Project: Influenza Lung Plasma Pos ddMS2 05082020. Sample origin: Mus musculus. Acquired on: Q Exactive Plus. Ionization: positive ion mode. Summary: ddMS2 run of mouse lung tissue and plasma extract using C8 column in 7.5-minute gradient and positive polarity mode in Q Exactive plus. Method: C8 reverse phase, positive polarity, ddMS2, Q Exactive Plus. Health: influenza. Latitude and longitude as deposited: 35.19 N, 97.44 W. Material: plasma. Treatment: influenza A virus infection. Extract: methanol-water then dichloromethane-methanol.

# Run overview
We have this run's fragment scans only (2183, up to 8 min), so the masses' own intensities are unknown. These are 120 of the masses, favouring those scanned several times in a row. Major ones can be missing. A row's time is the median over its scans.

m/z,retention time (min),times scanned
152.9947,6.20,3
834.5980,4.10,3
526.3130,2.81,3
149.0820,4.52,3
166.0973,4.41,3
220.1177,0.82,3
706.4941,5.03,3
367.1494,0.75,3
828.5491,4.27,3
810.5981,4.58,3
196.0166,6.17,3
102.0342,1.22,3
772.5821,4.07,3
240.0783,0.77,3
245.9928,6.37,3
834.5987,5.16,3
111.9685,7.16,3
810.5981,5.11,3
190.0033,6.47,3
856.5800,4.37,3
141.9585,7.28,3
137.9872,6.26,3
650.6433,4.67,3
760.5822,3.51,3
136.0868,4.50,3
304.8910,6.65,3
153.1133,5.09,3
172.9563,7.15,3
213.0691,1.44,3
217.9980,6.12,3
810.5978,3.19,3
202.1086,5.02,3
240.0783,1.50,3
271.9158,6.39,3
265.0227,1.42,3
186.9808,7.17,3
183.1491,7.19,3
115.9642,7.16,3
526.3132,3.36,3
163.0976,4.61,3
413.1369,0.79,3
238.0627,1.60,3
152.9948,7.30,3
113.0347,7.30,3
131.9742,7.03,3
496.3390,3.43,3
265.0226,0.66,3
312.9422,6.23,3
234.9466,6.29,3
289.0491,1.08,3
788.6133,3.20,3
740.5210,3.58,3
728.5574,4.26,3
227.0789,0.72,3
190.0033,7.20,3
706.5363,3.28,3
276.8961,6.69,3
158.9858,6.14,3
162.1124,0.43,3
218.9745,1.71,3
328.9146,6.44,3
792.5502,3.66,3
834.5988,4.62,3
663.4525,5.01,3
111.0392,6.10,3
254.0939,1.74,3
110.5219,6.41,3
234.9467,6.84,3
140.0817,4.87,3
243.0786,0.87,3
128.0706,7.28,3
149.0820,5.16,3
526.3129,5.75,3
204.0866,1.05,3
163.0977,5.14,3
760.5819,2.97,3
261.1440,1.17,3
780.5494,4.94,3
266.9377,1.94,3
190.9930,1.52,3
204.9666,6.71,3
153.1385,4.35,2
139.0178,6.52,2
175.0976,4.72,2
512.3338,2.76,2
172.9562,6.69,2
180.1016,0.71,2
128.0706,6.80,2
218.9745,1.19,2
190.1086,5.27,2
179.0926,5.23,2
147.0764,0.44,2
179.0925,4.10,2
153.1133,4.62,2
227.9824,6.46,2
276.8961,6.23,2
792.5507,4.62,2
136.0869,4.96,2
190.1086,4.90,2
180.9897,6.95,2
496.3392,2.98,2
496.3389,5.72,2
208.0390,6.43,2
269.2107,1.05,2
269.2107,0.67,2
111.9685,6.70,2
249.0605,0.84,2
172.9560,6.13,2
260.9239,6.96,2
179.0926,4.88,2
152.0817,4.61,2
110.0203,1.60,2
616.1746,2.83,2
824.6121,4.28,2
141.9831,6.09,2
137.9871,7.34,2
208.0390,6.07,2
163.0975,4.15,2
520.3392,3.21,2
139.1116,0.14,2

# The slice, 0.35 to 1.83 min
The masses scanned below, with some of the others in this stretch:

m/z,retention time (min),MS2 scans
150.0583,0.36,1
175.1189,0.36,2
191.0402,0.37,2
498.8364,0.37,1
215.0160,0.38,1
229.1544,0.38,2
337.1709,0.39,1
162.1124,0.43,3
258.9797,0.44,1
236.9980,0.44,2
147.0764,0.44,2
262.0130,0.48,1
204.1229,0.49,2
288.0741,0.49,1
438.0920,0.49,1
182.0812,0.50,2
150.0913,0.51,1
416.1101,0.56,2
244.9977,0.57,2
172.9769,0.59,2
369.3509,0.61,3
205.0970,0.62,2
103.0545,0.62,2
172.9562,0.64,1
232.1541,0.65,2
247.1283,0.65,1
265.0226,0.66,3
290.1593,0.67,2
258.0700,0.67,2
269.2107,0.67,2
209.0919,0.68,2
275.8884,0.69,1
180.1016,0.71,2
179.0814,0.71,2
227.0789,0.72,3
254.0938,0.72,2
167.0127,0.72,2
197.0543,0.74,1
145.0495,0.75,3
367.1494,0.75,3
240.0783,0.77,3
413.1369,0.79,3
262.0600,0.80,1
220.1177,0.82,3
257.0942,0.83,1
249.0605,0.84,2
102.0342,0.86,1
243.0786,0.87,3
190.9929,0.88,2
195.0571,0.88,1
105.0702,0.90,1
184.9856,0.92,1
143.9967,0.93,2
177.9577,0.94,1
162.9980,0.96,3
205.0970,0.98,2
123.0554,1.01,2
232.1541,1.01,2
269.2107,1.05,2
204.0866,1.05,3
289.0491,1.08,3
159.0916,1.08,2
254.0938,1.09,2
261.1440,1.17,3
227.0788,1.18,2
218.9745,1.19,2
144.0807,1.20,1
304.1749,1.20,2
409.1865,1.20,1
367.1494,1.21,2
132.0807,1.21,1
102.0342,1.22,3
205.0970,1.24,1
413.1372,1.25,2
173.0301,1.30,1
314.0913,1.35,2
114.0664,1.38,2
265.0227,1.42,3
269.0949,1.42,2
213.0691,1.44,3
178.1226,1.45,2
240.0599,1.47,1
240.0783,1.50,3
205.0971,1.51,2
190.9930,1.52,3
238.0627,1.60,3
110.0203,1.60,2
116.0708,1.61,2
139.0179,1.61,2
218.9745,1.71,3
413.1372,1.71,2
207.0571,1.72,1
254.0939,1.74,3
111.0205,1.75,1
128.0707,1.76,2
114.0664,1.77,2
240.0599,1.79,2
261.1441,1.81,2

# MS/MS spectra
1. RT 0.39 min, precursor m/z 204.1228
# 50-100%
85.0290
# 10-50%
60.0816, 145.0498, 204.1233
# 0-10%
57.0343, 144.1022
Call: The ion is C9H18NO4+. (p = 1.00). Likely class: Carboxylic acids and derivatives.
Assigned peaks: m/z 204.1233 C9H18NO4+ precursor; m/z 145.0498 C6H9O4+ loss of C3H9N; m/z 85.0290 C4H5O2+; m/z 60.0816 C3H10N+

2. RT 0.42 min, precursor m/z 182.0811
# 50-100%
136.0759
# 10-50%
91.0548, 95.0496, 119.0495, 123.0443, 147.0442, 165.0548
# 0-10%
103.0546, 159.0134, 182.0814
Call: The ion is C9H12NO3+. (p = 1.00). Likely class: Carboxylic acids and derivatives.
Assigned peaks: m/z 182.0814 C9H12NO3+ precursor; m/z 165.0548 C9H9O3+ loss of NH3; m/z 147.0442 C9H7O2+ loss of H2O + NH3; m/z 136.0759 C8H10NO+ loss of CH2O2; m/z 123.0443 C7H7O2+ loss of C2H5NO; m/z 119.0495 C8H7O+ loss of CH5NO2; m/z 95.0496 C6H7O+ loss of C3H5NO2; m/z 91.0548 C7H7+ loss of C2H5NO3

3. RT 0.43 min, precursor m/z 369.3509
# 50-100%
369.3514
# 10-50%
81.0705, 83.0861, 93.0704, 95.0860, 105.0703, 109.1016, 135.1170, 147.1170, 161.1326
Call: The ion is C27H45+. (p = 1.00). Likely class: Steroids and steroid derivatives.
Assigned peaks: m/z 369.3514 C27H45+ precursor; m/z 161.1326 C12H17+; m/z 147.1170 C11H15+; m/z 135.1170 C10H15+; m/z 109.1016 C8H13+; m/z 105.0703 C8H9+; m/z 95.0860 C7H11+; m/z 93.0704 C7H9+; m/z 83.0861 C6H11+; m/z 81.0705 C6H9+

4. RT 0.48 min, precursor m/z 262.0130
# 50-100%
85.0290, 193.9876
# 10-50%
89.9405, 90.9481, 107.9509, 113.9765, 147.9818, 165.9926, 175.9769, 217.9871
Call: Likely inorganic or metal-containing ion. (p = 0.80)

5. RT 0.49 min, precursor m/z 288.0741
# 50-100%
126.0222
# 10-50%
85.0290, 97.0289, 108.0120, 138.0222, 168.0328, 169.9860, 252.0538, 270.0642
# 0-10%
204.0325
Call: Likely formula C8H17NO8S ([M+H]+, ion C8H18NO8S+). (p = 0.95).
Assigned peaks: m/z 270.0642 C8H16NO7S+ loss of H2O; m/z 252.0538 C8H14NO6S+ loss of 2 H2O; m/z 204.0325 C7H10NO4S+; m/z 168.0328 C4H10NO4S+; m/z 138.0222 C3H8NO3S+; m/z 126.0222 C2H8NO3S+; m/z 108.0120 C2H6NO2S+; m/z 97.0289 C5H5O2+; m/z 85.0290 C4H5O2+
Possible structures for C8H17NO8S [M+H]+ (probability): O=C(CNCCS(=O)(=O)O)C(O)C(O)C(O)CO 0.24; O=CC(NCCS(=O)(=O)O)C(O)C(O)C(O)CO (in silico) 0.12; something else 0.64

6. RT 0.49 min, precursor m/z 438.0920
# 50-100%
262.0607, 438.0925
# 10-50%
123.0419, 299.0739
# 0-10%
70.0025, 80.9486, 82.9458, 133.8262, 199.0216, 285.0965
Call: Likely formula C18H22ClNO8 ([M+Na]+, ion C18H22ClNNaO8+). (p = 0.79). Likely class: Organooxygen compounds. This ion alone may not settle the call.
Assigned peaks: m/z 438.0925 C18H22ClNNaO8+ precursor; m/z 299.0739 C11H16NaO8+; m/z 262.0607 C12H14ClNNaO2+; m/z 123.0419 C5H8NaO2+

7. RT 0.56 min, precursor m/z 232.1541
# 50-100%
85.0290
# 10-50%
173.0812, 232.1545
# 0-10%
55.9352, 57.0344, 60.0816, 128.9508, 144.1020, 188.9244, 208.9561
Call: Lipid CAR 4:0 (C11H22NO4, [M]+), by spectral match. The spectrum gives chain length, not branching or attachment site. Class: acylcarnitine.
Assigned peaks: m/z 232.1545 C11H22NO4+ precursor; m/z 173.0812 C8H13O4+ loss of C3H9N; m/z 144.1020 C7H14NO2+ loss of C4H8O2; m/z 85.0290 C4H5O2+; m/z 60.0816 C3H10N+; m/z 57.0344 C3H5O+

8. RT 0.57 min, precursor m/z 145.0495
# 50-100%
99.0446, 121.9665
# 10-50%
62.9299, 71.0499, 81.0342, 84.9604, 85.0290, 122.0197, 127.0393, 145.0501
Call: The ion is C6H9O4+. (p = 0.99).
Assigned peaks: m/z 145.0501 C6H9O4+ precursor; m/z 127.0393 C6H7O3+ loss of H2O; m/z 99.0446 C5H7O2+ loss of CH2O2; m/z 85.0290 C4H5O2+ loss of C2H4O2; m/z 81.0342 C5H5O+ loss of CH2O2 + H2O; m/z 71.0499 C4H7O+ loss of C2H2O3

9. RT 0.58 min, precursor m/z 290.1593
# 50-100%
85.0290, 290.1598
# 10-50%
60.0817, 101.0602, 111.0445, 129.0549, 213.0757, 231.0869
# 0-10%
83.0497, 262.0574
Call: CAR 6:1;O2, C13H23NO6, [M+H]+; acylcarnitine by its class-specific fragments.
Assigned peaks: m/z 290.1598 C13H24NO6+ precursor; m/z 231.0869 C10H15O6+ loss of C3H9N; m/z 129.0549 C6H9O3+; m/z 111.0445 C6H7O2+; m/z 101.0602 C5H9O2+; m/z 85.0290 C4H5O2+; m/z 83.0497 C5H7O+; m/z 60.0817 C3H10N+

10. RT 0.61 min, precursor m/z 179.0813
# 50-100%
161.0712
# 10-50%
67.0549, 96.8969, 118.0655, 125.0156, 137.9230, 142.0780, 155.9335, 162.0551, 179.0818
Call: The ion is C9H11N2O2+. (p = 0.97).
Assigned peaks: m/z 179.0818 C9H11N2O2+ precursor; m/z 162.0551 C9H8NO2+ loss of NH3; m/z 161.0712 C9H9N2O+ loss of H2O; m/z 118.0655 C8H8N+ loss of CH3NO2; m/z 67.0549 C5H7+

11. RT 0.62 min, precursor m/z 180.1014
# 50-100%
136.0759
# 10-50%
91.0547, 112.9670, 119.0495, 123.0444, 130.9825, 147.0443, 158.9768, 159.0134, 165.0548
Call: The ion is C10H14NO2+. (p = 0.92).
Assigned peaks: m/z 136.0759 C8H10NO+ loss of C2H4O; m/z 123.0444 C7H7O2+ loss of C3H7N; m/z 119.0495 C8H7O+ loss of C2H7NO; m/z 91.0547 C7H7+ loss of C3H7NO2

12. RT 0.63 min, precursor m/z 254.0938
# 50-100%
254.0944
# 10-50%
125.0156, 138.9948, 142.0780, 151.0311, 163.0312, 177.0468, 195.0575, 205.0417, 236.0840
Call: Likely formula C13H16ClNO2 ([M+H]+, ion C13H17ClNO2+). (p = 0.99). Likely class: Benzene and substituted derivatives.
Assigned peaks: m/z 254.0944 C13H17ClNO2+ precursor; m/z 236.0840 C13H15ClNO+ loss of H2O; m/z 205.0417 C12H10ClO+; m/z 195.0575 C11H12ClO+ loss of C2H5NO; m/z 177.0468 C11H10Cl+ loss of C2H7NO2; m/z 163.0312 C10H8Cl+ loss of C3H9NO2; m/z 151.0311 C9H8Cl+; m/z 142.0780 C11H10+•; m/z 138.9948 C7H4ClO+; m/z 125.0156 C7H6Cl+
Possible structures for C13H16ClNO2 [M+H]+ (probability): Cyclohexanone, 2-(2-chlorophenyl)-6-hydroxy-2-(methylamino), CNC1(c2ccccc2Cl)CCCC(O)C1=O 0.35; 4-Hydroxyketamine, CNC1(c2ccccc2Cl)CC(O)CCC1=O 0.12; CNC1(c2ccccc2Cl)CCC(O)CC1=O 0.11; something else 0.42

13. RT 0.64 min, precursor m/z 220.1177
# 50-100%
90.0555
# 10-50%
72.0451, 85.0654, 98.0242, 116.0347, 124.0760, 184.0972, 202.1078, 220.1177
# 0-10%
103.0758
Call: [M+H]+, C9H17NO5, CC(C)(CO)C(O)C(=O)NCCC(=O)O, pantothenic acid [level 2]. Compound class: Organic oxygen compounds / Organooxygen compounds.
Assigned peaks: m/z 220.1177 C9H18NO5+ precursor; m/z 202.1078 C9H16NO4+ loss of H2O; m/z 184.0972 C9H14NO3+ loss of 2 H2O; m/z 124.0760 C7H10NO+; m/z 116.0347 C4H6NO3+ from *C(=O)NCCC(=O)O; m/z 103.0758 C5H11O2+ from *C(O)C(C)(C)CO; m/z 98.0242 C4H4NO2+; m/z 90.0555 C3H8NO2+; m/z 85.0654 C5H9O+; m/z 72.0451 C3H6NO+

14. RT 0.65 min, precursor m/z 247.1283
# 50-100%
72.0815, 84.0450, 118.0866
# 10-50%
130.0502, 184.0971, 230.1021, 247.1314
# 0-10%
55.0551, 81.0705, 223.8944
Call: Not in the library, but it fragments like gamma-Glutamylleucine (CC(C)CC(N=C(O)CCC(N)C(=O)O)C(=O)O) offset by -14.0157 = -CH2. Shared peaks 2, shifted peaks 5. That gives C10H18N2O5 ([M+H]+). Suggests one CH2 fewer (demethylated form or lower homolog). Treat the relationship as a lead only.
Assigned peaks: m/z 247.1314 C10H19N2O5+ precursor; m/z 184.0971 C9H14NO3+ loss of CH5NO2; m/z 130.0502 C5H8NO3+; m/z 118.0866 C5H12NO2+; m/z 84.0450 C4H6NO+; m/z 72.0815 C4H10N+

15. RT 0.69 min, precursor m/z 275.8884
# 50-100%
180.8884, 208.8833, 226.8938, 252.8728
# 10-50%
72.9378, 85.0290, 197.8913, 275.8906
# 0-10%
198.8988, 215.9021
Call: Likely inorganic or metal-containing ion. (p = 0.80)

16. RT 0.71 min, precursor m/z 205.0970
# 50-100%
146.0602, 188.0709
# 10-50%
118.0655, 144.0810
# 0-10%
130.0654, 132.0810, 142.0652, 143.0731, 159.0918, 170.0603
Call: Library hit: Tryptophan; C11H12N2O2; [M+H]+; NC(Cc1c[nH]c2ccccc12)C(=O)O. The spectrum does not separate it from O=C(O)CNCc1c[nH]c2ccccc12. Compound class: Indoles and derivatives.
Assigned peaks: m/z 188.0709 C11H10NO2+ loss of NH3; m/z 170.0603 C11H8NO+ loss of H2O + NH3; m/z 159.0918 C10H11N2+ loss of CH2O2; m/z 146.0602 C9H8NO+ loss of C2H5NO; m/z 144.0810 C10H10N+ loss of CH3NO2; m/z 142.0652 C10H8N+ loss of CH5NO2; m/z 132.0810 C9H10N+ loss of C2H3NO2; m/z 130.0654 C9H8N+ loss of C2H5NO2; m/z 118.0655 C8H8N+ loss of C3H5NO2

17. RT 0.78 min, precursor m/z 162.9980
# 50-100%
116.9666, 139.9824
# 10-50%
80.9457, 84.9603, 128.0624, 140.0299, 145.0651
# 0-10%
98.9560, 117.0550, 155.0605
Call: Likely inorganic or metal-containing ion. A better scan would help confirm this. (p = 0.78)

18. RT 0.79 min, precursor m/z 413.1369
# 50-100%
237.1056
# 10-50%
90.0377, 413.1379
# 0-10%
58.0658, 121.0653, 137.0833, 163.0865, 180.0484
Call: Likely formula C18H24N2O7S ([M+H]+, ion C18H25N2O7S+). (p = 0.78). Likely class: Organooxygen compounds.
Assigned peaks: m/z 413.1379 C18H25N2O7S+ precursor; m/z 237.1056 C12H17N2OS+; m/z 90.0377 C3H8NS+
Possible structures for C18H24N2O7S [M+H]+ (probability): Cc1cc(OC2OC(C(=O)O)C(O)C(O)C2O)cc(C)c1NC1=NCCCS1 0.28; Cc1ccc(OC2OC(C(=O)O)C(O)C(O)C2O)c(C)c1NC1=NCCCS1 0.26; something else 0.46

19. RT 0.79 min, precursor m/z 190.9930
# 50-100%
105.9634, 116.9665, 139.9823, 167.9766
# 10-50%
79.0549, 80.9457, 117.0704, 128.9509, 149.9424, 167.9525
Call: Likely inorganic or metal-containing ion. (p = 0.80)

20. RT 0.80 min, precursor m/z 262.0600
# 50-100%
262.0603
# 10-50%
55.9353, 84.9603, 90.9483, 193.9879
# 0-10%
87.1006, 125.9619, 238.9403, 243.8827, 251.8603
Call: The ion is C12H14ClNNaO2+. This ion alone may not settle the call.

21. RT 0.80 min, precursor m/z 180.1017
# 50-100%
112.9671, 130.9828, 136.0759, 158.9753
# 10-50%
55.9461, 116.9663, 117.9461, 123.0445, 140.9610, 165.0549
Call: The ion is C10H14NO2+. Some main peaks are unassigned, so the spectrum may be mixed.

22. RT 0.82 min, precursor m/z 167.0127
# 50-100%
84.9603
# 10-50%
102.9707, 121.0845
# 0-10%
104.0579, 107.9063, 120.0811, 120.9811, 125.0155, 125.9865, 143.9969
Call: Likely inorganic or metal-containing ion. A better scan would help confirm this. (p = 0.78)

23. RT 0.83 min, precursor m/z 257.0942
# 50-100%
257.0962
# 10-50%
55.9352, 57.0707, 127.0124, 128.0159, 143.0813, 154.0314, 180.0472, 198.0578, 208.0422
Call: Reads as iron adduct ion (FeC10H21N2O2+). A better scan would help confirm this. (p = 0.71)

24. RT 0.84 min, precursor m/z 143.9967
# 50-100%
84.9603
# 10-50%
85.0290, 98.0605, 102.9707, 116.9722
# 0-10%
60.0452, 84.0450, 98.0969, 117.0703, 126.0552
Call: Likely inorganic or metal-containing ion. A better scan would help confirm this. (p = 0.78)

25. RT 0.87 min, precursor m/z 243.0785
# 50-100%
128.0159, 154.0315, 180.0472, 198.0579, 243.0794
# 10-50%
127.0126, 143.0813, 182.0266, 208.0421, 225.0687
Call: Reads as iron adduct ion (FeC9H19N2O2+). (p = 0.82)

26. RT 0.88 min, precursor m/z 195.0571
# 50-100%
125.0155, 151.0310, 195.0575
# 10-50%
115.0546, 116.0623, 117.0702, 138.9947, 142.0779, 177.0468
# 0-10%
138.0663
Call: Ion formula probably C11H12ClO+. May be an in-source fragment. (p = 0.68).
Assigned peaks: m/z 195.0575 C11H12ClO+ precursor; m/z 177.0468 C11H10Cl+ loss of H2O; m/z 151.0310 C9H8Cl+ loss of C2H4O; m/z 142.0779 C11H10+•; m/z 138.9947 C7H4ClO+ loss of C4H8; m/z 125.0155 C7H6Cl+ loss of C4H6O; m/z 117.0702 C9H9+ loss of C2H3ClO; m/z 116.0623 C9H8+•; m/z 115.0546 C9H7+ loss of C2H5ClO

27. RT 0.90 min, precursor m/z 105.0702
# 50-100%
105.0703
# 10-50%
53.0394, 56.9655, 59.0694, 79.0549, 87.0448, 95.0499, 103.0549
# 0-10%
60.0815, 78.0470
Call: The ion is C8H9+.

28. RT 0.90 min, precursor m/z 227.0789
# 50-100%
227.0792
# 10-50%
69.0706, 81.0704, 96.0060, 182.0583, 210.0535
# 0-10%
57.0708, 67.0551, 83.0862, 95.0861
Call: [M+Na]+ of C11H12N2O2, probably Tryptophan, NC(Cc1c[nH]c2ccccc12)C(=O)O. (p = 0.76).
Assigned peaks: m/z 227.0792 C11H12N2NaO2+ precursor; m/z 210.0535 C11H9NNaO2+ loss of NH3; m/z 182.0583 C10H9NNaO+ loss of CH3NO; m/z 96.0060 C2H3NNaO2+; m/z 95.0861 C7H11+; m/z 81.0704 C6H9+; m/z 69.0706 C5H9+; m/z 67.0551 C5H7+; m/z 57.0708 C4H9+
Possible structures for C11H12N2O2 [M+Na]+ (probability): Tryptophan, NC(Cc1c[nH]c2ccccc12)C(=O)O 0.76; something else 0.24

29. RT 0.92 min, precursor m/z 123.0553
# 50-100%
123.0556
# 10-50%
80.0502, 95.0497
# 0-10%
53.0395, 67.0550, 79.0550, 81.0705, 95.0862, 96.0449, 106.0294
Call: The ion is C6H7N2O+. (p = 1.00). Likely class: Pyridines and derivatives.
Assigned peaks: m/z 123.0556 C6H7N2O+ precursor; m/z 106.0294 C6H4NO+ loss of NH3; m/z 96.0449 C5H6NO+ loss of HCN; m/z 80.0502 C5H6N+ loss of HNCO; m/z 67.0550 C5H7+ loss of CN2O; m/z 53.0395 C4H5+ loss of C2H2N2O

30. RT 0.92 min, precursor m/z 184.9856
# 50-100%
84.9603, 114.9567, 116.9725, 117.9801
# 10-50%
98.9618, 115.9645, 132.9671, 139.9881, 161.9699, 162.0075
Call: Likely inorganic or metal-containing ion. (p = 0.80)

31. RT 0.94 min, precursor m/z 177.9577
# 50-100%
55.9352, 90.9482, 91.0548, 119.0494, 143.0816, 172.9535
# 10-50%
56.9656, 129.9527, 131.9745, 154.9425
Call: Likely inorganic or metal-containing ion. (p = 0.80)

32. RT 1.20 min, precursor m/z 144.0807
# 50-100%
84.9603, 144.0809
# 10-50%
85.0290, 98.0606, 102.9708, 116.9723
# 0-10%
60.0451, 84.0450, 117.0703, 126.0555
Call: Ion formula probably C10H10N+. The call may need more than this one scan. Some main peaks are unassigned, so the spectrum may be mixed.

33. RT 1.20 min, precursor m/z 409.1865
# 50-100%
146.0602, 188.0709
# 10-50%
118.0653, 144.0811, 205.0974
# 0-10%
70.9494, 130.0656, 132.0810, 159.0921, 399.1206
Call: The ion is C22H25N4O4+. (p = 0.99). Likely class: Indoles and derivatives.
Assigned peaks: m/z 205.0974 C11H13N2O2+; m/z 188.0709 C11H10NO2+; m/z 159.0921 C10H11N2+; m/z 146.0602 C9H8NO+; m/z 144.0811 C10H10N+; m/z 130.0656 C9H8N+; m/z 118.0653 C8H8N+

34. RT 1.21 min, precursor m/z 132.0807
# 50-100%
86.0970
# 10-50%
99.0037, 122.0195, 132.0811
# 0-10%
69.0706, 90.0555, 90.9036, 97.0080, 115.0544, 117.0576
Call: The ion is C9H10N+. Some main peaks are unassigned, so the spectrum may be mixed.

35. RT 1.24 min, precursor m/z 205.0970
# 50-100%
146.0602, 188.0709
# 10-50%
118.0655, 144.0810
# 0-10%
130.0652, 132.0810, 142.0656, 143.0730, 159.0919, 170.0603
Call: C11H12N2O2, seen as [M+H]+. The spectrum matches Tryptophan, NC(Cc1c[nH]c2ccccc12)C(=O)O (MSI level 2). Ambiguous: O=C(O)CNCc1c[nH]c2ccccc12 fits too. Belongs to Organoheterocyclic compounds / Indoles and derivatives.
Assigned peaks: m/z 188.0709 C11H10NO2+ loss of NH3; m/z 170.0603 C11H8NO+ loss of H2O + NH3; m/z 159.0919 C10H11N2+ loss of CH2O2; m/z 146.0602 C9H8NO+ loss of C2H5NO; m/z 144.0810 C10H10N+ loss of CH3NO2; m/z 142.0656 C10H8N+ loss of CH5NO2; m/z 132.0810 C9H10N+ loss of C2H3NO2; m/z 130.0652 C9H8N+ loss of C2H5NO2; m/z 118.0655 C8H8N+ loss of C3H5NO2

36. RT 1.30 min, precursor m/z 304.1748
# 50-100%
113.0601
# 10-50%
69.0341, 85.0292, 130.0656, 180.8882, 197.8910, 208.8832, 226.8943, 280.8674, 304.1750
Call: The ion is C14H26NO6+. (p = 0.99).
Assigned peaks: m/z 304.1750 C14H26NO6+ precursor; m/z 113.0601 C6H9O2+; m/z 85.0292 C4H5O2+; m/z 69.0341 C4H5O+

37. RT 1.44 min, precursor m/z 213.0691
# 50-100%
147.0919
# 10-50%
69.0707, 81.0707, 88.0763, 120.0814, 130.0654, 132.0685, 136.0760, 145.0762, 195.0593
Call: Formula C9H12N2O2S ([M+H]+), rings plus double bonds: 5. No structure assigned.
Assigned peaks: m/z 195.0593 C9H11N2OS+ loss of H2O; m/z 147.0919 C9H11N2+ loss of H2O2S; m/z 145.0762 C9H9N2+; m/z 136.0760 C8H10NO+ loss of CH3NOS; m/z 132.0685 C8H8N2+•; m/z 130.0654 C9H8N+; m/z 120.0814 C8H10N+ loss of CH3NO2S; m/z 88.0763 C4H10NO+; m/z 81.0707 C6H9+; m/z 69.0707 C5H9+

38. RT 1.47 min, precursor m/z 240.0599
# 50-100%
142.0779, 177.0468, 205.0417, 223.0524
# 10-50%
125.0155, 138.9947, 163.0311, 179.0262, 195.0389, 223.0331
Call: Ion formula probably C12H13ClNO2+. The selected precursor is its M+2 isotope peak. (p = 0.59)

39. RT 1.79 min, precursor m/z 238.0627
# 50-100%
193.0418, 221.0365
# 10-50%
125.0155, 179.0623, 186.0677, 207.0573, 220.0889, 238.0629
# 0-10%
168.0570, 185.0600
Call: The ion is C12H13ClNO2+. (p = 0.95).
Assigned peaks: m/z 238.0629 C12H13ClNO2+ precursor; m/z 221.0365 C12H10ClO2+ loss of NH3; m/z 193.0418 C11H10ClO+ loss of CH3NO; m/z 186.0677 C12H10O2+•; m/z 179.0623 C11H12Cl+ loss of CHNO2; m/z 125.0155 C7H6Cl+

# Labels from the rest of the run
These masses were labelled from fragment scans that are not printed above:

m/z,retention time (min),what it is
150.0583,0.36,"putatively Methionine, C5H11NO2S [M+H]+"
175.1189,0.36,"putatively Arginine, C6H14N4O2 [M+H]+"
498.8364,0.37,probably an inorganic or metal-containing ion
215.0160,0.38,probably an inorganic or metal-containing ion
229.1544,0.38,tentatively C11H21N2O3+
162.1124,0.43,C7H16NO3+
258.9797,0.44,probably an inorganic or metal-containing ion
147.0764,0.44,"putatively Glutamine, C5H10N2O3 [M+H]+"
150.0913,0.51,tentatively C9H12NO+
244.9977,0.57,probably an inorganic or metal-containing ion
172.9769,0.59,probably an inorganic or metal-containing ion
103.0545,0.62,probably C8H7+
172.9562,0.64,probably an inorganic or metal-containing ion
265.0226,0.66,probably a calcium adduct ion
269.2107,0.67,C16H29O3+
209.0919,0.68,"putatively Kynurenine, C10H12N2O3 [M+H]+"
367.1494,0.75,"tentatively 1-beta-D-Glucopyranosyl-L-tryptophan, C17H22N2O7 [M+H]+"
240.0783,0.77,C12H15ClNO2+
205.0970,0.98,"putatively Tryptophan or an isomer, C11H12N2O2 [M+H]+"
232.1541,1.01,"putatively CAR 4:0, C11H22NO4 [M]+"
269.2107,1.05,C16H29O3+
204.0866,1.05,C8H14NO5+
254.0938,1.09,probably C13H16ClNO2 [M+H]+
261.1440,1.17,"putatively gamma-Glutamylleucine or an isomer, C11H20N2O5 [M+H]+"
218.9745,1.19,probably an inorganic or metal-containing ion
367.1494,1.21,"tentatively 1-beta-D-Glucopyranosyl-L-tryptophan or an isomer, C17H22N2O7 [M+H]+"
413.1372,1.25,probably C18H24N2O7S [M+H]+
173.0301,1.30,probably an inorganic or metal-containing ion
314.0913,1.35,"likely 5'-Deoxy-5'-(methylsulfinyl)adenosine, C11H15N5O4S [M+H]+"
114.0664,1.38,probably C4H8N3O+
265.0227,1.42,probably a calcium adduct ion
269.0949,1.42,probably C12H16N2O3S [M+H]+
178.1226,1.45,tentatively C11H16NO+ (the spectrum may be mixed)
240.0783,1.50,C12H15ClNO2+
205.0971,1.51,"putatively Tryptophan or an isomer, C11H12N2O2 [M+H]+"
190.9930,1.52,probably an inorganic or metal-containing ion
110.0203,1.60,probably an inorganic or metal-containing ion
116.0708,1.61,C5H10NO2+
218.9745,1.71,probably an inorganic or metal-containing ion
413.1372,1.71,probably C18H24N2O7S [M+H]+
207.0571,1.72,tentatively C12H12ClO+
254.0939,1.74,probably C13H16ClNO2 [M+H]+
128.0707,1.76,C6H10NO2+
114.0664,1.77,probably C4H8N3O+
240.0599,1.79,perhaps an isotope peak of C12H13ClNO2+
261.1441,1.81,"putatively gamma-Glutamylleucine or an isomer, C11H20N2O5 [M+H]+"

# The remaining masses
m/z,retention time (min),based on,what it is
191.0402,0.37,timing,probably [M+2Na-H]+ of the molecule that gives 147.0764 (putatively Glutamine)
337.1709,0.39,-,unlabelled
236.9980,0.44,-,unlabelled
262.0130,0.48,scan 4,probably an inorganic or metal-containing ion
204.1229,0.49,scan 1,C9H18NO4+
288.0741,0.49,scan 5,probably C8H17NO8S [M+H]+
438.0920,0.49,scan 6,probably C18H22ClNO8 [M+Na]+
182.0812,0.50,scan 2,C9H12NO3+
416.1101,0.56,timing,probably [M+H]+ of the molecule that gives 438.0920 (C18H22ClNO8)
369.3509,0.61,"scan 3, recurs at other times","C27H45+ (perhaps background, or a peak's tail)"
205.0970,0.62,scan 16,"putatively Tryptophan or an isomer, C11H12N2O2 [M+H]+"
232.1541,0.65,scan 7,"putatively CAR 4:0, C11H22NO4 [M]+"
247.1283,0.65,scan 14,probably C10H18N2O5 [M+H]+
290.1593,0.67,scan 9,"CAR 6:1;O2, C13H23NO6 [M+H]+"
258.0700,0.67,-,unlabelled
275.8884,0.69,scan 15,probably an inorganic or metal-containing ion
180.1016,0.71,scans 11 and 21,C10H14NO2+
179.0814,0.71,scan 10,C9H11N2O2+
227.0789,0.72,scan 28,"likely Tryptophan, C11H12N2O2 [M+Na]+"
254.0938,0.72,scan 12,probably C13H16ClNO2 [M+H]+
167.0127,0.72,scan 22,probably an inorganic or metal-containing ion
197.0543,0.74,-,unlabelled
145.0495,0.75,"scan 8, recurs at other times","C6H9O4+ (perhaps background, or a peak's tail)"
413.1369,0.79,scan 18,probably C18H24N2O7S [M+H]+
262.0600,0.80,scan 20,probably C12H14ClNNaO2+
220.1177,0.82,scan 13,"putatively pantothenic acid, C9H17NO5 [M+H]+"
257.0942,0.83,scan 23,probably an iron adduct ion
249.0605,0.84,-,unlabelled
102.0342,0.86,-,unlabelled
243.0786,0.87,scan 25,probably an iron adduct ion
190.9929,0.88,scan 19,probably an inorganic or metal-containing ion
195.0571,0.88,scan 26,tentatively C11H12ClO+
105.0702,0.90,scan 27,probably C8H9+
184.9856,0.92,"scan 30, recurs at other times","probably an inorganic or metal-containing ion (perhaps background, or a peak's tail)"
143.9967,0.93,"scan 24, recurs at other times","probably an inorganic or metal-containing ion (perhaps background, or a peak's tail)"
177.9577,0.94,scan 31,probably an inorganic or metal-containing ion
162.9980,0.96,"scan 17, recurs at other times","probably an inorganic or metal-containing ion (perhaps background, or a peak's tail)"
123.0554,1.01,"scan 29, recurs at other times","C6H7N2O+ (perhaps background, or a peak's tail)"
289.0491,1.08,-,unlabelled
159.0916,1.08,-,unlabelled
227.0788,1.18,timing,probably [M+Na]+ of the molecule that gives 205.0970 (putatively Tryptophan or an isomer)
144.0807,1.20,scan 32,tentatively C10H10N+ (the spectrum may be mixed)
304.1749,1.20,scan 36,C14H26NO6+
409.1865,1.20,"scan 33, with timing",probably [2M+H]+ of the molecule that gives 205.0970 (putatively Tryptophan or an isomer)
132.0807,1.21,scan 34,probably C9H10N+ (the spectrum may be mixed)
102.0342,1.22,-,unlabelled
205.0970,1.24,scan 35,"putatively Tryptophan or an isomer, C11H12N2O2 [M+H]+"
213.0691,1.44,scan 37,probably C9H12N2O2S [M+H]+
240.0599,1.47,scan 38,perhaps an isotope peak of C12H13ClNO2+
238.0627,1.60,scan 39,C12H13ClNO2+
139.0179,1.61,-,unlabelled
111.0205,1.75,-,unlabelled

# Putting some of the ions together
- At 0.44 min, 2 masses probably come from one molecule, putatively Glutamine (C5H10N2O3): 147.0764 [M+H]+ and 191.0402 [M+2Na-H]+.
- At 0.49 min, 2 masses probably come from one molecule, C18H22ClNO8: 438.0920 [M+Na]+ and 416.1101 [M+H]+.
- At 1.24 min, 3 masses probably come from one molecule, putatively Tryptophan or an isomer (C11H12N2O2): 205.0970 [M+H]+, 227.0788 [M+Na]+ and 409.1865 [2M+H]+.